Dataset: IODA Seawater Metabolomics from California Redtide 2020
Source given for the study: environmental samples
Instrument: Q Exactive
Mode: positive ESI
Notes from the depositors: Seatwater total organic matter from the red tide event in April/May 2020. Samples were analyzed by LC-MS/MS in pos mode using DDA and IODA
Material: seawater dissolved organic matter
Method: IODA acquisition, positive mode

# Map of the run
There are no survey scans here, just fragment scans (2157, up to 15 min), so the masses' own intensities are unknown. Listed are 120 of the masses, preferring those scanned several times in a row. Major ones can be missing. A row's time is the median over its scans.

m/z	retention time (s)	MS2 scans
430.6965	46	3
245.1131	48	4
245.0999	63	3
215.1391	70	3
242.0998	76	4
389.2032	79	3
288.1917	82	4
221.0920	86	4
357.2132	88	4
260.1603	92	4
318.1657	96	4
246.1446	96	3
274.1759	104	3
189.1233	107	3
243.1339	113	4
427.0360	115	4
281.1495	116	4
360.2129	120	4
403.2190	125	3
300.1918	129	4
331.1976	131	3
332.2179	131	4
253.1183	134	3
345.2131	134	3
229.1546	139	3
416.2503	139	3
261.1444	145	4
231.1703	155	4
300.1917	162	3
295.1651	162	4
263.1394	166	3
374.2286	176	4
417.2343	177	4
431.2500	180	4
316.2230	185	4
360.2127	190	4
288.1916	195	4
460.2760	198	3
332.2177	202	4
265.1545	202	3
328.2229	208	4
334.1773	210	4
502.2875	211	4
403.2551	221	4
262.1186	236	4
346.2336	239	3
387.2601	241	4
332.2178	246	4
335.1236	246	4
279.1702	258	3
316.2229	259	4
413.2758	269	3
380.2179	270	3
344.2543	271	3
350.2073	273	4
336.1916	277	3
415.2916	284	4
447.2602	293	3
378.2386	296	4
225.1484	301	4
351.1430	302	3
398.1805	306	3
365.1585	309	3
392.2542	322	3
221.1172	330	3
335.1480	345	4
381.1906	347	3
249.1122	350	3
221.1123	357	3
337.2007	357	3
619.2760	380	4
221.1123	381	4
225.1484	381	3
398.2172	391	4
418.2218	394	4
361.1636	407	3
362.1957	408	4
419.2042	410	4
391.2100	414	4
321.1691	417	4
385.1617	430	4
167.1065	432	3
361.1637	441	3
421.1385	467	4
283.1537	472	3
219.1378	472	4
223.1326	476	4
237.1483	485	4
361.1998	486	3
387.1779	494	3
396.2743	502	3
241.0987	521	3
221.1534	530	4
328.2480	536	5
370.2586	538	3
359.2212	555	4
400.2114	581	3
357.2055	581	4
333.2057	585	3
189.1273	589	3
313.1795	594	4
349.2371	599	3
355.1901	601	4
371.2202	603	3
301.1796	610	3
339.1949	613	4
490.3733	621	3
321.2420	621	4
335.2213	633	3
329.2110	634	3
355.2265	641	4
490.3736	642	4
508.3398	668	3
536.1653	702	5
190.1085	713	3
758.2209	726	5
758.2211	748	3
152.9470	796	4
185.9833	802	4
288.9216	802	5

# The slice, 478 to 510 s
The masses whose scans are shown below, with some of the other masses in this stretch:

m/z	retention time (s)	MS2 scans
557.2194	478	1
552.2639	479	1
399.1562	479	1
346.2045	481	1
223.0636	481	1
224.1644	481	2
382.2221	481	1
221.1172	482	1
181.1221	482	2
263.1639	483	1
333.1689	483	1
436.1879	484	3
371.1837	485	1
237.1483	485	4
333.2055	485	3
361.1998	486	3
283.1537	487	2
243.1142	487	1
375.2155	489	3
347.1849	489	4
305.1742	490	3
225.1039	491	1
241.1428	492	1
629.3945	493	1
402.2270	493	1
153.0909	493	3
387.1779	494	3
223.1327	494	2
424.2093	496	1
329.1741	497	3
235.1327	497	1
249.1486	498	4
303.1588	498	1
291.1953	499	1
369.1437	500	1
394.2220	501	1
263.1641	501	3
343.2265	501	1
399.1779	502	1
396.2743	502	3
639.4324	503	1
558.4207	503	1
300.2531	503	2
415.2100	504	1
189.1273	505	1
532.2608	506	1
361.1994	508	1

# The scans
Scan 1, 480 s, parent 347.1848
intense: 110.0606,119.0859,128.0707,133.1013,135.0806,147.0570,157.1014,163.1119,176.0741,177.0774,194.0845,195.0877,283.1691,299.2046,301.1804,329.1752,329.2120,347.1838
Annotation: Ion formula probably C20H27O5+. (p = 0.87).
Assigned peaks: 119.0859 C9H11+; 133.1013 C10H13+; 135.0806 C9H11O+; 157.1014 C12H13+; 163.1119 C11H15O+; 283.1691 C19H23O2+ (loss of CH2O2 + H2O); 301.1804 C19H25O3+ (loss of CH2O2); 329.1752 C20H25O4+ (loss of H2O); 347.1838 C20H27O5+ precursor

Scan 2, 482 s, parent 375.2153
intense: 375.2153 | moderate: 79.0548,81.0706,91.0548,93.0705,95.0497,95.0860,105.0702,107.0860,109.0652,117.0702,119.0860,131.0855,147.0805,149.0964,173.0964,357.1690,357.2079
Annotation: Ion formula probably C20H32NaO5+. This scan alone may not settle the call. (p = 0.84).
Assigned peaks: 79.0548 C6H7+; 81.0706 C6H9+; 91.0548 C7H7+; 93.0705 C7H9+; 95.0497 C6H7O+; 95.0860 C7H11+; 105.0702 C8H9+; 107.0860 C8H11+; 109.0652 C7H9O+; 117.0702 C9H9+; 119.0860 C9H11+; 131.0855 C10H11+; 147.0805 C10H11O+; 149.0964 C10H13O+; 173.0964 C12H13O+; 375.2153 C20H32NaO5+ precursor
Structure candidates for C20H32O5 [M+Na]+, most likely first: Thromboxane A2, CCCCCC(O)C=CC1OC2CC(O2)C1CC=CCCCC(=O)O: 11%; PGF3alpha (LMFA03010138), CCC=CCC(O)C=CC1C(O)CC(O)C1CC=CCCCC(=O)O: 8%; Grayanotoxin II, C=C1C2CCC3C(O)C2(CC(O)C2(O)C1CC(O)C2(C)C)CC3(C)O: 4%; 8-epi-8-F3t-IsoP, CCC=CCC1C(O)CC(O)C1C=CC(O)CC=CCCCC(=O)O: 3%; 18-epi-18-F3t-IsoP, CCC(O)C=CC1C(O)CC(O)C1CC=CCC=CCCCC(=O)O: 3%; none of these: 71%

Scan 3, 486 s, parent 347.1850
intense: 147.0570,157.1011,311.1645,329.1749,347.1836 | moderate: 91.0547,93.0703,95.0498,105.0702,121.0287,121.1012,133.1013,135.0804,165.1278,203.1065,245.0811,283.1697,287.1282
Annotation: Mass differences fit H2O to 329.1749, 2 H2O to 311.1645, CH2O2 + H2O to 283.1697. By mass alone: 165.1278 C11H17O+, 157.1011 C12H13+, 135.0804 C9H11O+, 133.1013 C10H13+, 121.1012 C9H13+, 105.0702 C8H9+, 95.0498 C6H7O+, 93.0703 C7H9+, 91.0547 C7H7+. No formula scored well. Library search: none.

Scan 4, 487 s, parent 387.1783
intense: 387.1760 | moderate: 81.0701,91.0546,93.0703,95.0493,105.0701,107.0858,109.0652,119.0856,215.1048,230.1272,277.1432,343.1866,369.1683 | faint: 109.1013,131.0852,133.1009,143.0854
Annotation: Ion formula probably C20H28NaO6+. (p = 0.72).
Assigned peaks: 81.0701 C6H9+; 91.0546 C7H7+; 93.0703 C7H9+; 95.0493 C6H7O+; 105.0701 C8H9+; 107.0858 C8H11+; 109.0652 C7H9O+; 109.1013 C8H13+; 119.0856 C9H11+; 131.0852 C10H11+; 133.1009 C10H13+; 143.0854 C11H11+; 215.1048 C12H16NaO2+; 230.1272 C13H19NaO2+•; 277.1432 C16H21O4+; 369.1683 C20H26NaO5+ (loss of H2O); 387.1760 C20H28NaO6+ precursor

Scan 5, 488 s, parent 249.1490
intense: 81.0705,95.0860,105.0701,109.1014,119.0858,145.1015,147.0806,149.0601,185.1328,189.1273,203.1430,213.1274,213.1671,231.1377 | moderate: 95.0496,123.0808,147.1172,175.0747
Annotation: Level 3: C15H20O3 | [M+H]+ | parthenolide or isomer | C=C1C(=O)OC2C1CCC(C)=CCCC1(C)OC21 Ambiguous: Damsin (C=C1C(=O)OC2C1CCC(C)C1CCC(=O)C12C) fits too. Compound class: Lipids and lipid-like molecules / Prenol lipids.
Assigned peaks: 81.0705 C6H9+; 95.0860 C7H11+; 105.0701 C8H9+; 109.1014 C8H13+; 119.0858 C9H11+; 123.0808 C8H11O+; 145.1015 C11H13+; 147.0806 C10H11O+; 147.1172 C11H15+; 175.0747 C11H11O2+ (loss of C4H10O); 185.1328 C14H17+ (loss of CH2O2 + H2O); 189.1273 C13H17O+ (loss of C2H4O2); 203.1430 C14H19O+ (loss of CH2O2); 213.1274 C15H17O+ (loss of 2 H2O); 231.1377 C15H19O2+ (loss of H2O)

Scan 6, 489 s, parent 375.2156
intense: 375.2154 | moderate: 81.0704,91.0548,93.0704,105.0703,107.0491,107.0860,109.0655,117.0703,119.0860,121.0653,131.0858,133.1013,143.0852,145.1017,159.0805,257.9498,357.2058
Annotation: The ion is C22H31O5+. (p = 1.00).
Assigned peaks: 81.0704 C6H9+; 91.0548 C7H7+; 93.0704 C7H9+; 105.0703 C8H9+; 107.0491 C7H7O+; 107.0860 C8H11+; 109.0655 C7H9O+; 117.0703 C9H9+; 119.0860 C9H11+; 121.0653 C8H9O+; 131.0858 C10H11+; 133.1013 C10H13+; 143.0852 C11H11+; 145.1017 C11H13+; 159.0805 C11H11O+; 357.2058 C22H29O4+ (loss of H2O); 375.2154 C22H31O5+ precursor

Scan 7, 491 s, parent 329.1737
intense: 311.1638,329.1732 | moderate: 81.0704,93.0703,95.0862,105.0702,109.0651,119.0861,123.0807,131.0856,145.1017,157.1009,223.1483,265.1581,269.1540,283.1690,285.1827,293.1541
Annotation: The ion is C20H25O4+. (p = 1.00).
Assigned peaks: 81.0704 C6H9+; 93.0703 C7H9+; 95.0862 C7H11+; 105.0702 C8H9+; 109.0651 C7H9O+; 119.0861 C9H11+; 123.0807 C8H11O+; 131.0856 C10H11+; 145.1017 C11H13+; 157.1009 C12H13+; 223.1483 C17H19+; 265.1581 C19H21O+ (loss of CH2O2 + H2O); 269.1540 C18H21O2+ (loss of C2H4O2); 283.1690 C19H23O2+ (loss of CH2O2); 293.1541 C20H21O2+ (loss of 2 H2O); 311.1638 C20H23O3+ (loss of H2O); 329.1732 C20H25O4+ precursor

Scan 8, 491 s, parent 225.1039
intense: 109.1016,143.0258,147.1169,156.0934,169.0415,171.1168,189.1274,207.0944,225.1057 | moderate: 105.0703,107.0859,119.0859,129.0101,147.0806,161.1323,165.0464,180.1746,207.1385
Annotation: C13H18ClO+; most likely C13H17ClO as [M+H]+. No structure assigned. (p = 0.79).
Assigned peaks: 105.0703 C8H9+; 107.0859 C8H11+; 109.1016 C8H13+; 119.0859 C9H11+; 129.0101 C6H6ClO+ (loss of C7H12); 143.0258 C7H8ClO+ (loss of C6H10); 147.0806 C10H11O+ (loss of C3H7Cl); 147.1169 C11H15+ (loss of C2H3ClO); 161.1323 C12H17+ (loss of CHClO); 165.0464 C10H10Cl+ (loss of C3H8O); 169.0415 C9H10ClO+ (loss of C4H8); 171.1168 C13H15+; 189.1274 C13H17O+ (loss of HCl); 207.0944 C13H16Cl+ (loss of H2O); 225.1057 C13H18ClO+ precursor

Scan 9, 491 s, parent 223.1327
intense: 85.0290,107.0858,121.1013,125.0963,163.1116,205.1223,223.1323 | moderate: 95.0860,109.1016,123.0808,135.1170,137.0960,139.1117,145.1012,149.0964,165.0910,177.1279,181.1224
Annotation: The ion is C13H19O3+. (p = 1.00).
Assigned peaks: 85.0290 C4H5O2+; 95.0860 C7H11+; 107.0858 C8H11+; 109.1016 C8H13+; 121.1013 C9H13+; 123.0808 C8H11O+; 125.0963 C8H13O+ (loss of C5H6O2); 135.1170 C10H15+ (loss of C3H4O3); 137.0960 C9H13O+ (loss of C4H6O2); 139.1117 C9H15O+ (loss of C4H4O2); 145.1012 C11H13+ (loss of C2H6O3); 149.0964 C10H13O+ (loss of C3H6O2); 163.1116 C11H15O+ (loss of C2H4O2); 165.0910 C10H13O2+ (loss of C3H6O); 177.1279 C12H17O+ (loss of CH2O2); 181.1224 C11H17O2+ (loss of C2H2O); 205.1223 C13H17O2+ (loss of H2O); 223.1323 C13H19O3+ precursor

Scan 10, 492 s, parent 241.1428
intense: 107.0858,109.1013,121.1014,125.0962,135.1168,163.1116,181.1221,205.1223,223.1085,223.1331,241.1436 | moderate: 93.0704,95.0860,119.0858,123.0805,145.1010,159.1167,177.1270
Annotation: C13H21O4+; most likely C13H20O4 as [M+H]+. No structure assigned. (p = 0.95).
Assigned peaks: 93.0704 C7H9+; 95.0860 C7H11+; 107.0858 C8H11+; 109.1013 C8H13+; 119.0858 C9H11+; 121.1014 C9H13+; 123.0805 C8H11O+; 125.0962 C8H13O+; 135.1168 C10H15+; 145.1010 C11H13+; 159.1167 C12H15+; 163.1116 C11H15O+ (loss of C2H6O3); 177.1270 C12H17O+ (loss of CH2O2 + H2O); 181.1221 C11H17O2+ (loss of C2H4O2); 205.1223 C13H17O2+ (loss of 2 H2O); 223.1331 C13H19O3+ (loss of H2O); 241.1436 C13H21O4+ precursor

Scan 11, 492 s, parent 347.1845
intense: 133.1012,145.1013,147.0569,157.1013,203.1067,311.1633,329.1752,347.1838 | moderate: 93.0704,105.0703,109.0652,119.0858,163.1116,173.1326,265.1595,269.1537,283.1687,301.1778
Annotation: The ion is C20H27O5+. (p = 1.00).
Assigned peaks: 93.0704 C7H9+; 105.0703 C8H9+; 109.0652 C7H9O+; 119.0858 C9H11+; 133.1012 C10H13+; 145.1013 C11H13+; 157.1013 C12H13+; 163.1116 C11H15O+; 173.1326 C13H17+; 203.1067 C13H15O2+; 265.1595 C19H21O+; 269.1537 C18H21O2+ (loss of C2H6O3); 283.1687 C19H23O2+ (loss of CH2O2 + H2O); 329.1752 C20H25O4+ (loss of H2O); 347.1838 C20H27O5+ precursor

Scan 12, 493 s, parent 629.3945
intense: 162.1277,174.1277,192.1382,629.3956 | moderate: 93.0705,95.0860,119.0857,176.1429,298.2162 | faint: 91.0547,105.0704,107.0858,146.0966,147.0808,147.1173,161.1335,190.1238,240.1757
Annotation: By mass alone: 174.1277 C12H16N+, 162.1277 C11H16N+, 119.0857 C9H11+, 107.0858 C8H11+, 95.0860 C7H11+, 93.0705 C7H9+. Ranked ion formulas (unconfirmed): C39H53N2O5+ 0.47. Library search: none.

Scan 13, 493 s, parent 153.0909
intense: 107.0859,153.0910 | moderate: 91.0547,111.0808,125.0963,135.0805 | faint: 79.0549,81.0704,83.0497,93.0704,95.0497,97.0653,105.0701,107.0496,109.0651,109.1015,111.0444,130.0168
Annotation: The ion is C9H13O2+. (p = 1.00).
Assigned peaks: 79.0549 C6H7+ (loss of C3H6O2); 81.0704 C6H9+ (loss of C3H4O2); 83.0497 C5H7O+ (loss of C4H6O); 91.0547 C7H7+ (loss of C2H6O2); 93.0704 C7H9+ (loss of C2H4O2); 97.0653 C6H9O+ (loss of C3H4O); 105.0701 C8H9+ (loss of CH4O2); 107.0859 C8H11+ (loss of CH2O2); 109.0651 C7H9O+ (loss of C2H4O); 109.1015 C8H13+ (loss of CO2); 111.0444 C6H7O2+ (loss of C3H6); 111.0808 C7H11O+ (loss of C2H2O); 125.0963 C8H13O+ (loss of CO); 135.0805 C9H11O+ (loss of H2O); 153.0910 C9H13O2+ precursor

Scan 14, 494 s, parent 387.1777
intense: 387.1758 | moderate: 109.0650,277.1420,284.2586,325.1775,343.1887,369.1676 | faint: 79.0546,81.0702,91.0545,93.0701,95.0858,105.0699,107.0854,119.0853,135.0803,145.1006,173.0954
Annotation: Mass differences fit H2O to 369.1676, CO2 to 343.1887. By mass alone: 135.0803 C9H11O+, 119.0853 C9H11+, 109.0650 C7H9O+, 107.0854 C8H11+, 105.0699 C8H9+, 95.0858 C7H11+, 93.0701 C7H9+, 91.0545 C7H7+, 81.0702 C6H9+, 79.0546 C6H7+. No formula scored well. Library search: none.

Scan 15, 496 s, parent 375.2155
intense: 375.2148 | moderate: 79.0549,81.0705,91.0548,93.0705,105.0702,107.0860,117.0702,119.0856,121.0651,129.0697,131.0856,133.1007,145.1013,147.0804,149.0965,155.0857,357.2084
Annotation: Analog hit: Prorenoate | CC12CCC(=O)C=C1C1CC1C1C2CCC2(C)C1CCC2(O)CCC(=O)O | [M+H]+ | delta +1.9793 | +O -CH2. Formula C22H30O5, [M+H]+. The scaffold is a hypothesis.
Assigned peaks: 79.0549 C6H7+; 81.0705 C6H9+; 91.0548 C7H7+; 93.0705 C7H9+; 105.0702 C8H9+; 107.0860 C8H11+; 117.0702 C9H9+; 119.0856 C9H11+; 121.0651 C8H9O+; 129.0697 C10H9+; 131.0856 C10H11+; 133.1007 C10H13+; 145.1013 C11H13+; 147.0804 C10H11O+; 149.0965 C10H13O+; 155.0857 C12H11+; 375.2148 C22H31O5+ precursor

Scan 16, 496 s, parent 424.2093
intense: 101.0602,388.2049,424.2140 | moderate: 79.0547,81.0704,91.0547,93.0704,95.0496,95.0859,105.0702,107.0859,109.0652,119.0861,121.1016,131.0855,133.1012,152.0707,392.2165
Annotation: By mass alone: 152.0707 C8H10NO2+, 133.1012 C10H13+, 131.0855 C10H11+, 121.1016 C9H13+, 119.0861 C9H11+, 109.0652 C7H9O+, 107.0859 C8H11+, 105.0702 C8H9+, 101.0602 C5H9O2+, 95.0859 C7H11+, 95.0496 C6H7O+, 93.0704 C7H9+, 91.0547 C7H7+, 81.0704 C6H9+, 79.0547 C6H7+. No formula scored well. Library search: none.

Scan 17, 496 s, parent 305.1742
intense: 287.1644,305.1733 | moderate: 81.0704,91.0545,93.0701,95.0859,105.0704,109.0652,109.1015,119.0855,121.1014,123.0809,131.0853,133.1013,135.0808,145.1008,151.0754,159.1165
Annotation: The ion is C18H25O4+. (p = 1.00).
Assigned peaks: 81.0704 C6H9+; 91.0545 C7H7+; 93.0701 C7H9+; 95.0859 C7H11+; 105.0704 C8H9+; 109.0652 C7H9O+; 109.1015 C8H13+; 119.0855 C9H11+; 121.1014 C9H13+; 123.0809 C8H11O+; 131.0853 C10H11+; 133.1013 C10H13+; 135.0808 C9H11O+; 145.1008 C11H13+; 151.0754 C9H11O2+; 159.1165 C12H15+; 287.1644 C18H23O3+ (loss of H2O); 305.1733 C18H25O4+ precursor

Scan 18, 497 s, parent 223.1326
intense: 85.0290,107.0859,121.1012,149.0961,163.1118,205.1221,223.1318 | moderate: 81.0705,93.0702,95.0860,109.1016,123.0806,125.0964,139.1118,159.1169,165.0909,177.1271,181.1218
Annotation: Appears at about the same time as scan 10, and the two masses fit one molecule, C13H20O4, as [M+H]+ there and [M+H-H2O]+ here. So this ion is probably C13H19O3+.
Assigned peaks: 81.0705 C6H9+; 85.0290 C4H5O2+; 93.0702 C7H9+; 95.0860 C7H11+; 107.0859 C8H11+; 109.1016 C8H13+; 121.1012 C9H13+; 123.0806 C8H11O+; 125.0964 C8H13O+ (loss of C5H6O2); 139.1118 C9H15O+ (loss of C4H4O2); 149.0961 C10H13O+ (loss of C3H6O2); 159.1169 C12H15+ (loss of CH2O2 + H2O); 163.1118 C11H15O+ (loss of C2H4O2); 165.0909 C10H13O2+ (loss of C3H6O); 177.1271 C12H17O+ (loss of CH2O2); 181.1218 C11H17O2+ (loss of C2H2O); 205.1221 C13H17O2+ (loss of H2O); 223.1318 C13H19O3+ precursor

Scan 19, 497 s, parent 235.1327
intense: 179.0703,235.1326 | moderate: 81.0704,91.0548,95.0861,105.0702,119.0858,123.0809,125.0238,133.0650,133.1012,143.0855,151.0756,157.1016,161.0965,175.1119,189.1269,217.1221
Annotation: The ion is C14H19O3+. (p = 1.00).
Assigned peaks: 81.0704 C6H9+; 91.0548 C7H7+; 95.0861 C7H11+; 105.0702 C8H9+; 119.0858 C9H11+; 123.0809 C8H11O+; 125.0238 C6H5O3+; 133.0650 C9H9O+; 133.1012 C10H13+; 143.0855 C11H11+ (loss of C3H8O3); 151.0756 C9H11O2+ (loss of C5H8O); 157.1016 C12H13+ (loss of C2H6O3); 161.0965 C11H13O+ (loss of C3H6O2); 175.1119 C12H15O+ (loss of C2H4O2); 179.0703 C10H11O3+ (loss of C4H8); 189.1269 C13H17O+ (loss of CH2O2); 217.1221 C14H17O2+ (loss of H2O); 235.1326 C14H19O3+ precursor

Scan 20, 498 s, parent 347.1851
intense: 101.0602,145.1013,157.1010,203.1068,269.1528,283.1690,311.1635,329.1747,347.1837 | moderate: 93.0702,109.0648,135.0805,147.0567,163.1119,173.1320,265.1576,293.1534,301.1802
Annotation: The ion is C20H27O5+. (p = 1.00).
Assigned peaks: 93.0702 C7H9+; 101.0602 C5H9O2+; 109.0648 C7H9O+; 135.0805 C9H11O+; 145.1013 C11H13+; 157.1010 C12H13+; 163.1119 C11H15O+; 173.1320 C13H17+; 203.1068 C13H15O2+; 283.1690 C19H23O2+ (loss of CH2O2 + H2O); 293.1534 C20H21O2+ (loss of 3 H2O); 301.1802 C19H25O3+ (loss of CH2O2); 311.1635 C20H23O3+ (loss of 2 H2O); 329.1747 C20H25O4+ (loss of H2O); 347.1837 C20H27O5+ precursor

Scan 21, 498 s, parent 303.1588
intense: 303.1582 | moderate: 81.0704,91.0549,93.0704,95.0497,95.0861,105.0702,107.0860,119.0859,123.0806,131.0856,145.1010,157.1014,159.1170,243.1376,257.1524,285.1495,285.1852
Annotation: The ion is C18H23O4+. (p = 1.00).
Assigned peaks: 81.0704 C6H9+; 91.0549 C7H7+; 93.0704 C7H9+; 95.0497 C6H7O+; 95.0861 C7H11+; 105.0702 C8H9+; 107.0860 C8H11+; 119.0859 C9H11+; 123.0806 C8H11O+; 131.0856 C10H11+; 145.1010 C11H13+; 157.1014 C12H13+; 159.1170 C12H15+; 243.1376 C16H19O2+ (loss of C2H4O2); 285.1495 C18H21O3+ (loss of H2O); 303.1582 C18H23O4+ precursor

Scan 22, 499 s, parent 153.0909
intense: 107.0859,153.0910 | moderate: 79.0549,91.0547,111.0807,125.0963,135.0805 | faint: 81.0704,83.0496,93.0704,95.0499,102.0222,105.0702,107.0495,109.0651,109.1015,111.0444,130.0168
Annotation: The ion is C9H13O2+. (p = 1.00).
Assigned peaks: 79.0549 C6H7+ (loss of C3H6O2); 81.0704 C6H9+ (loss of C3H4O2); 83.0496 C5H7O+ (loss of C4H6O); 91.0547 C7H7+ (loss of C2H6O2); 93.0704 C7H9+ (loss of C2H4O2); 95.0499 C6H7O+ (loss of C3H6O); 105.0702 C8H9+ (loss of CH4O2); 107.0495 C7H7O+ (loss of C2H6O); 107.0859 C8H11+ (loss of CH2O2); 109.0651 C7H9O+ (loss of C2H4O); 109.1015 C8H13+ (loss of CO2); 111.0444 C6H7O2+ (loss of C3H6); 111.0807 C7H11O+ (loss of C2H2O); 125.0963 C8H13O+ (loss of CO); 135.0805 C9H11O+ (loss of H2O); 153.0910 C9H13O2+ precursor

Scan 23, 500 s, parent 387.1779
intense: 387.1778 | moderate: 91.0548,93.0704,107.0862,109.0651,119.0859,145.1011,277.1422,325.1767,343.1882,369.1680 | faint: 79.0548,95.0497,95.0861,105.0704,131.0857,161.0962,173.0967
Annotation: C20H28NaO6+; most likely C20H28O6 as [M+Na]+. No structure assigned. (p = 0.94).
Assigned peaks: 79.0548 C6H7+; 91.0548 C7H7+; 93.0704 C7H9+; 95.0497 C6H7O+; 95.0861 C7H11+; 105.0704 C8H9+; 107.0862 C8H11+; 109.0651 C7H9O+; 119.0859 C9H11+; 131.0857 C10H11+; 145.1011 C11H13+; 161.0962 C11H13O+; 173.0967 C12H13O+; 277.1422 C14H22NaO4+; 325.1767 C19H26NaO3+ (loss of CH2O3); 343.1882 C19H28NaO4+ (loss of CO2); 369.1680 C20H26NaO5+ (loss of H2O); 387.1778 C20H28NaO6+ precursor

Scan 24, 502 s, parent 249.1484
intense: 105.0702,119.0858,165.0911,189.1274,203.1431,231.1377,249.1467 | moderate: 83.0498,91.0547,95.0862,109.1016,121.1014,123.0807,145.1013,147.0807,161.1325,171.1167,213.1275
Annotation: [M+H]+ of C15H20O3. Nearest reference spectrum parthenolide, C1(C)=CCCC2(C)OC2C2OC(=O)C(=C)C2CC1; the fit is partial, so an isomer is as likely. Ambiguous: Damsin (C=C1C(=O)OC2C1CCC(C)C1CCC(=O)C12C) fits too. Compound class: Prenol lipids.
Assigned peaks: 91.0547 C7H7+; 95.0862 C7H11+; 105.0702 C8H9+; 109.1016 C8H13+; 119.0858 C9H11+; 121.1014 C9H13+; 123.0807 C8H11O+; 145.1013 C11H13+; 147.0807 C10H11O+; 161.1325 C12H17+ (loss of C3H4O3); 171.1167 C13H15+ (loss of C2H6O3); 189.1274 C13H17O+ (loss of C2H4O2); 203.1431 C14H19O+ (loss of CH2O2); 213.1275 C15H17O+ (loss of 2 H2O); 231.1377 C15H19O2+ (loss of H2O); 249.1467 C15H21O3+ precursor

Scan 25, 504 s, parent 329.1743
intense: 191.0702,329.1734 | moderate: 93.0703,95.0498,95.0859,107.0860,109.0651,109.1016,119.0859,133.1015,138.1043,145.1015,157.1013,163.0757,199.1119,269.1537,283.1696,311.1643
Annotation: The ion is C20H25O4+. (p = 0.99).
Assigned peaks: 93.0703 C7H9+; 95.0498 C6H7O+; 95.0859 C7H11+; 107.0860 C8H11+; 109.0651 C7H9O+; 109.1016 C8H13+; 119.0859 C9H11+; 133.1015 C10H13+; 145.1015 C11H13+; 157.1013 C12H13+; 163.0757 C10H11O2+; 191.0702 C11H11O3+; 199.1119 C14H15O+; 269.1537 C18H21O2+ (loss of C2H4O2); 283.1696 C19H23O2+ (loss of CH2O2); 311.1643 C20H23O3+ (loss of H2O); 329.1734 C20H25O4+ precursor

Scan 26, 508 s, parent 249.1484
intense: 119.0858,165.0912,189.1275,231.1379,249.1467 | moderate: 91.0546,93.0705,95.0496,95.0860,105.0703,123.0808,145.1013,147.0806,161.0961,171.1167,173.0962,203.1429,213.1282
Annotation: Formula C15H20O3, ion [M+H]+. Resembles parthenolide (C1CC(C)=CCCC2(C)OC2C2OC(=O)C(=C)C12) but not peak for peak; possibly an isomer. Ambiguous: Damsin (C=C1C(=O)OC2C1CCC(C)C1CCC(=O)C12C) fits too. (Prenol lipids).
Assigned peaks: 91.0546 C7H7+; 93.0705 C7H9+; 95.0860 C7H11+; 105.0703 C8H9+; 119.0858 C9H11+; 123.0808 C8H11O+; 145.1013 C11H13+; 147.0806 C10H11O+; 161.0961 C11H13O+ (loss of C4H8O2); 171.1167 C13H15+ (loss of C2H6O3); 173.0962 C12H13O+ (loss of C3H8O2); 189.1275 C13H17O+ (loss of C2H4O2); 203.1429 C14H19O+ (loss of CH2O2); 213.1282 C15H17O+ (loss of 2 H2O); 231.1379 C15H19O2+ (loss of H2O); 249.1467 C15H21O3+ precursor

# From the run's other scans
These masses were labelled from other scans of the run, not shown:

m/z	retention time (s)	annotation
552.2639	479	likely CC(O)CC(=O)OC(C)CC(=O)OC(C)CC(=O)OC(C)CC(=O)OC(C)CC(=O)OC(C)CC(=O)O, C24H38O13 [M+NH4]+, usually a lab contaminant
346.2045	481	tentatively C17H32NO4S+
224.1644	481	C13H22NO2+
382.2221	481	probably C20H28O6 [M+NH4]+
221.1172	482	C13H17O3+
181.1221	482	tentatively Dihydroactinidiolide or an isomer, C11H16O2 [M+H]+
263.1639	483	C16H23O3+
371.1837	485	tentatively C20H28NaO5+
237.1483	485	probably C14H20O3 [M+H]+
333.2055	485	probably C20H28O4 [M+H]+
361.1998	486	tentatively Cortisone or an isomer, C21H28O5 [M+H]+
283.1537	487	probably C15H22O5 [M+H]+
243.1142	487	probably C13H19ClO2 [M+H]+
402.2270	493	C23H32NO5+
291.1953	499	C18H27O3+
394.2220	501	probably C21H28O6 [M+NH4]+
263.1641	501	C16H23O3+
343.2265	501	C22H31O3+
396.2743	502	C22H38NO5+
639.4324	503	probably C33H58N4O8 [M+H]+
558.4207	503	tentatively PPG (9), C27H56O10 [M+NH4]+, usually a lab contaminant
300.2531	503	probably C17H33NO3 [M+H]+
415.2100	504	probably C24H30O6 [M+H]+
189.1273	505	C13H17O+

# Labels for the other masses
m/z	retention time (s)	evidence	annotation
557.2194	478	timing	probably [M+Na]+ of the molecule that gives 552.2639 (C24H38O13), usually a lab contaminant
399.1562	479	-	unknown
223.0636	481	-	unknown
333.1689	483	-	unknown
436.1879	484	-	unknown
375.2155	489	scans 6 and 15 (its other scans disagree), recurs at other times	probably C22H30O5 [M+H]+ (perhaps background, or a peak's tail)
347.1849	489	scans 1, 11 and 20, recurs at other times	tentatively C20H27O5+ (perhaps background, or a peak's tail)
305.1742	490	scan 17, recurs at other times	C18H25O4+ (perhaps background, or a peak's tail)
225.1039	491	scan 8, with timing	probably [M+H-H2O]+ of the molecule that gives 243.1142 (C13H19ClO2)
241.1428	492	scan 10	probably C13H20O4 [M+H]+
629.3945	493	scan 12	unknown
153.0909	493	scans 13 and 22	C9H13O2+
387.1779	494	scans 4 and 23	probably C20H28O6 [M+Na]+
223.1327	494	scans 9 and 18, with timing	probably [M+H-H2O]+ of the molecule that gives 241.1428 (C13H20O4)
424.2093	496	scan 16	unknown
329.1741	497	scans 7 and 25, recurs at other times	C20H25O4+ (perhaps background, or a peak's tail)
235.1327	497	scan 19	C14H19O3+
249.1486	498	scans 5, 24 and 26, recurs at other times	tentatively parthenolide or an isomer, C15H20O3 [M+H]+ (perhaps background, or a peak's tail)
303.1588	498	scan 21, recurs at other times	C18H23O4+ (perhaps background, or a peak's tail)
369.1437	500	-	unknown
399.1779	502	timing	probably [M+Na]+ of the molecule that gives 394.2220 (C21H28O6)
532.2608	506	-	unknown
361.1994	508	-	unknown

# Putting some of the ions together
- At 479 s, 2 masses probably come from one molecule, likely CC(O)CC(=O)OC(C)CC(=O)OC(C)CC(=O)OC(C)CC(=O)OC(C)CC(=O)OC(C)CC(=O)O (C24H38O13), usually a lab contaminant: 552.2639 [M+NH4]+ and 557.2194 [M+Na]+.
- At 487 s, 2 masses probably come from one molecule, C13H19ClO2: 243.1142 [M+H]+ and 225.1039 [M+H-H2O]+.
- At 492 s, 2 masses probably come from one molecule, C13H20O4: 241.1428 [M+H]+ and 223.1327 [M+H-H2O]+.
- At 501 s, 2 masses probably come from one molecule, C21H28O6: 394.2220 [M+NH4]+ and 399.1779 [M+Na]+.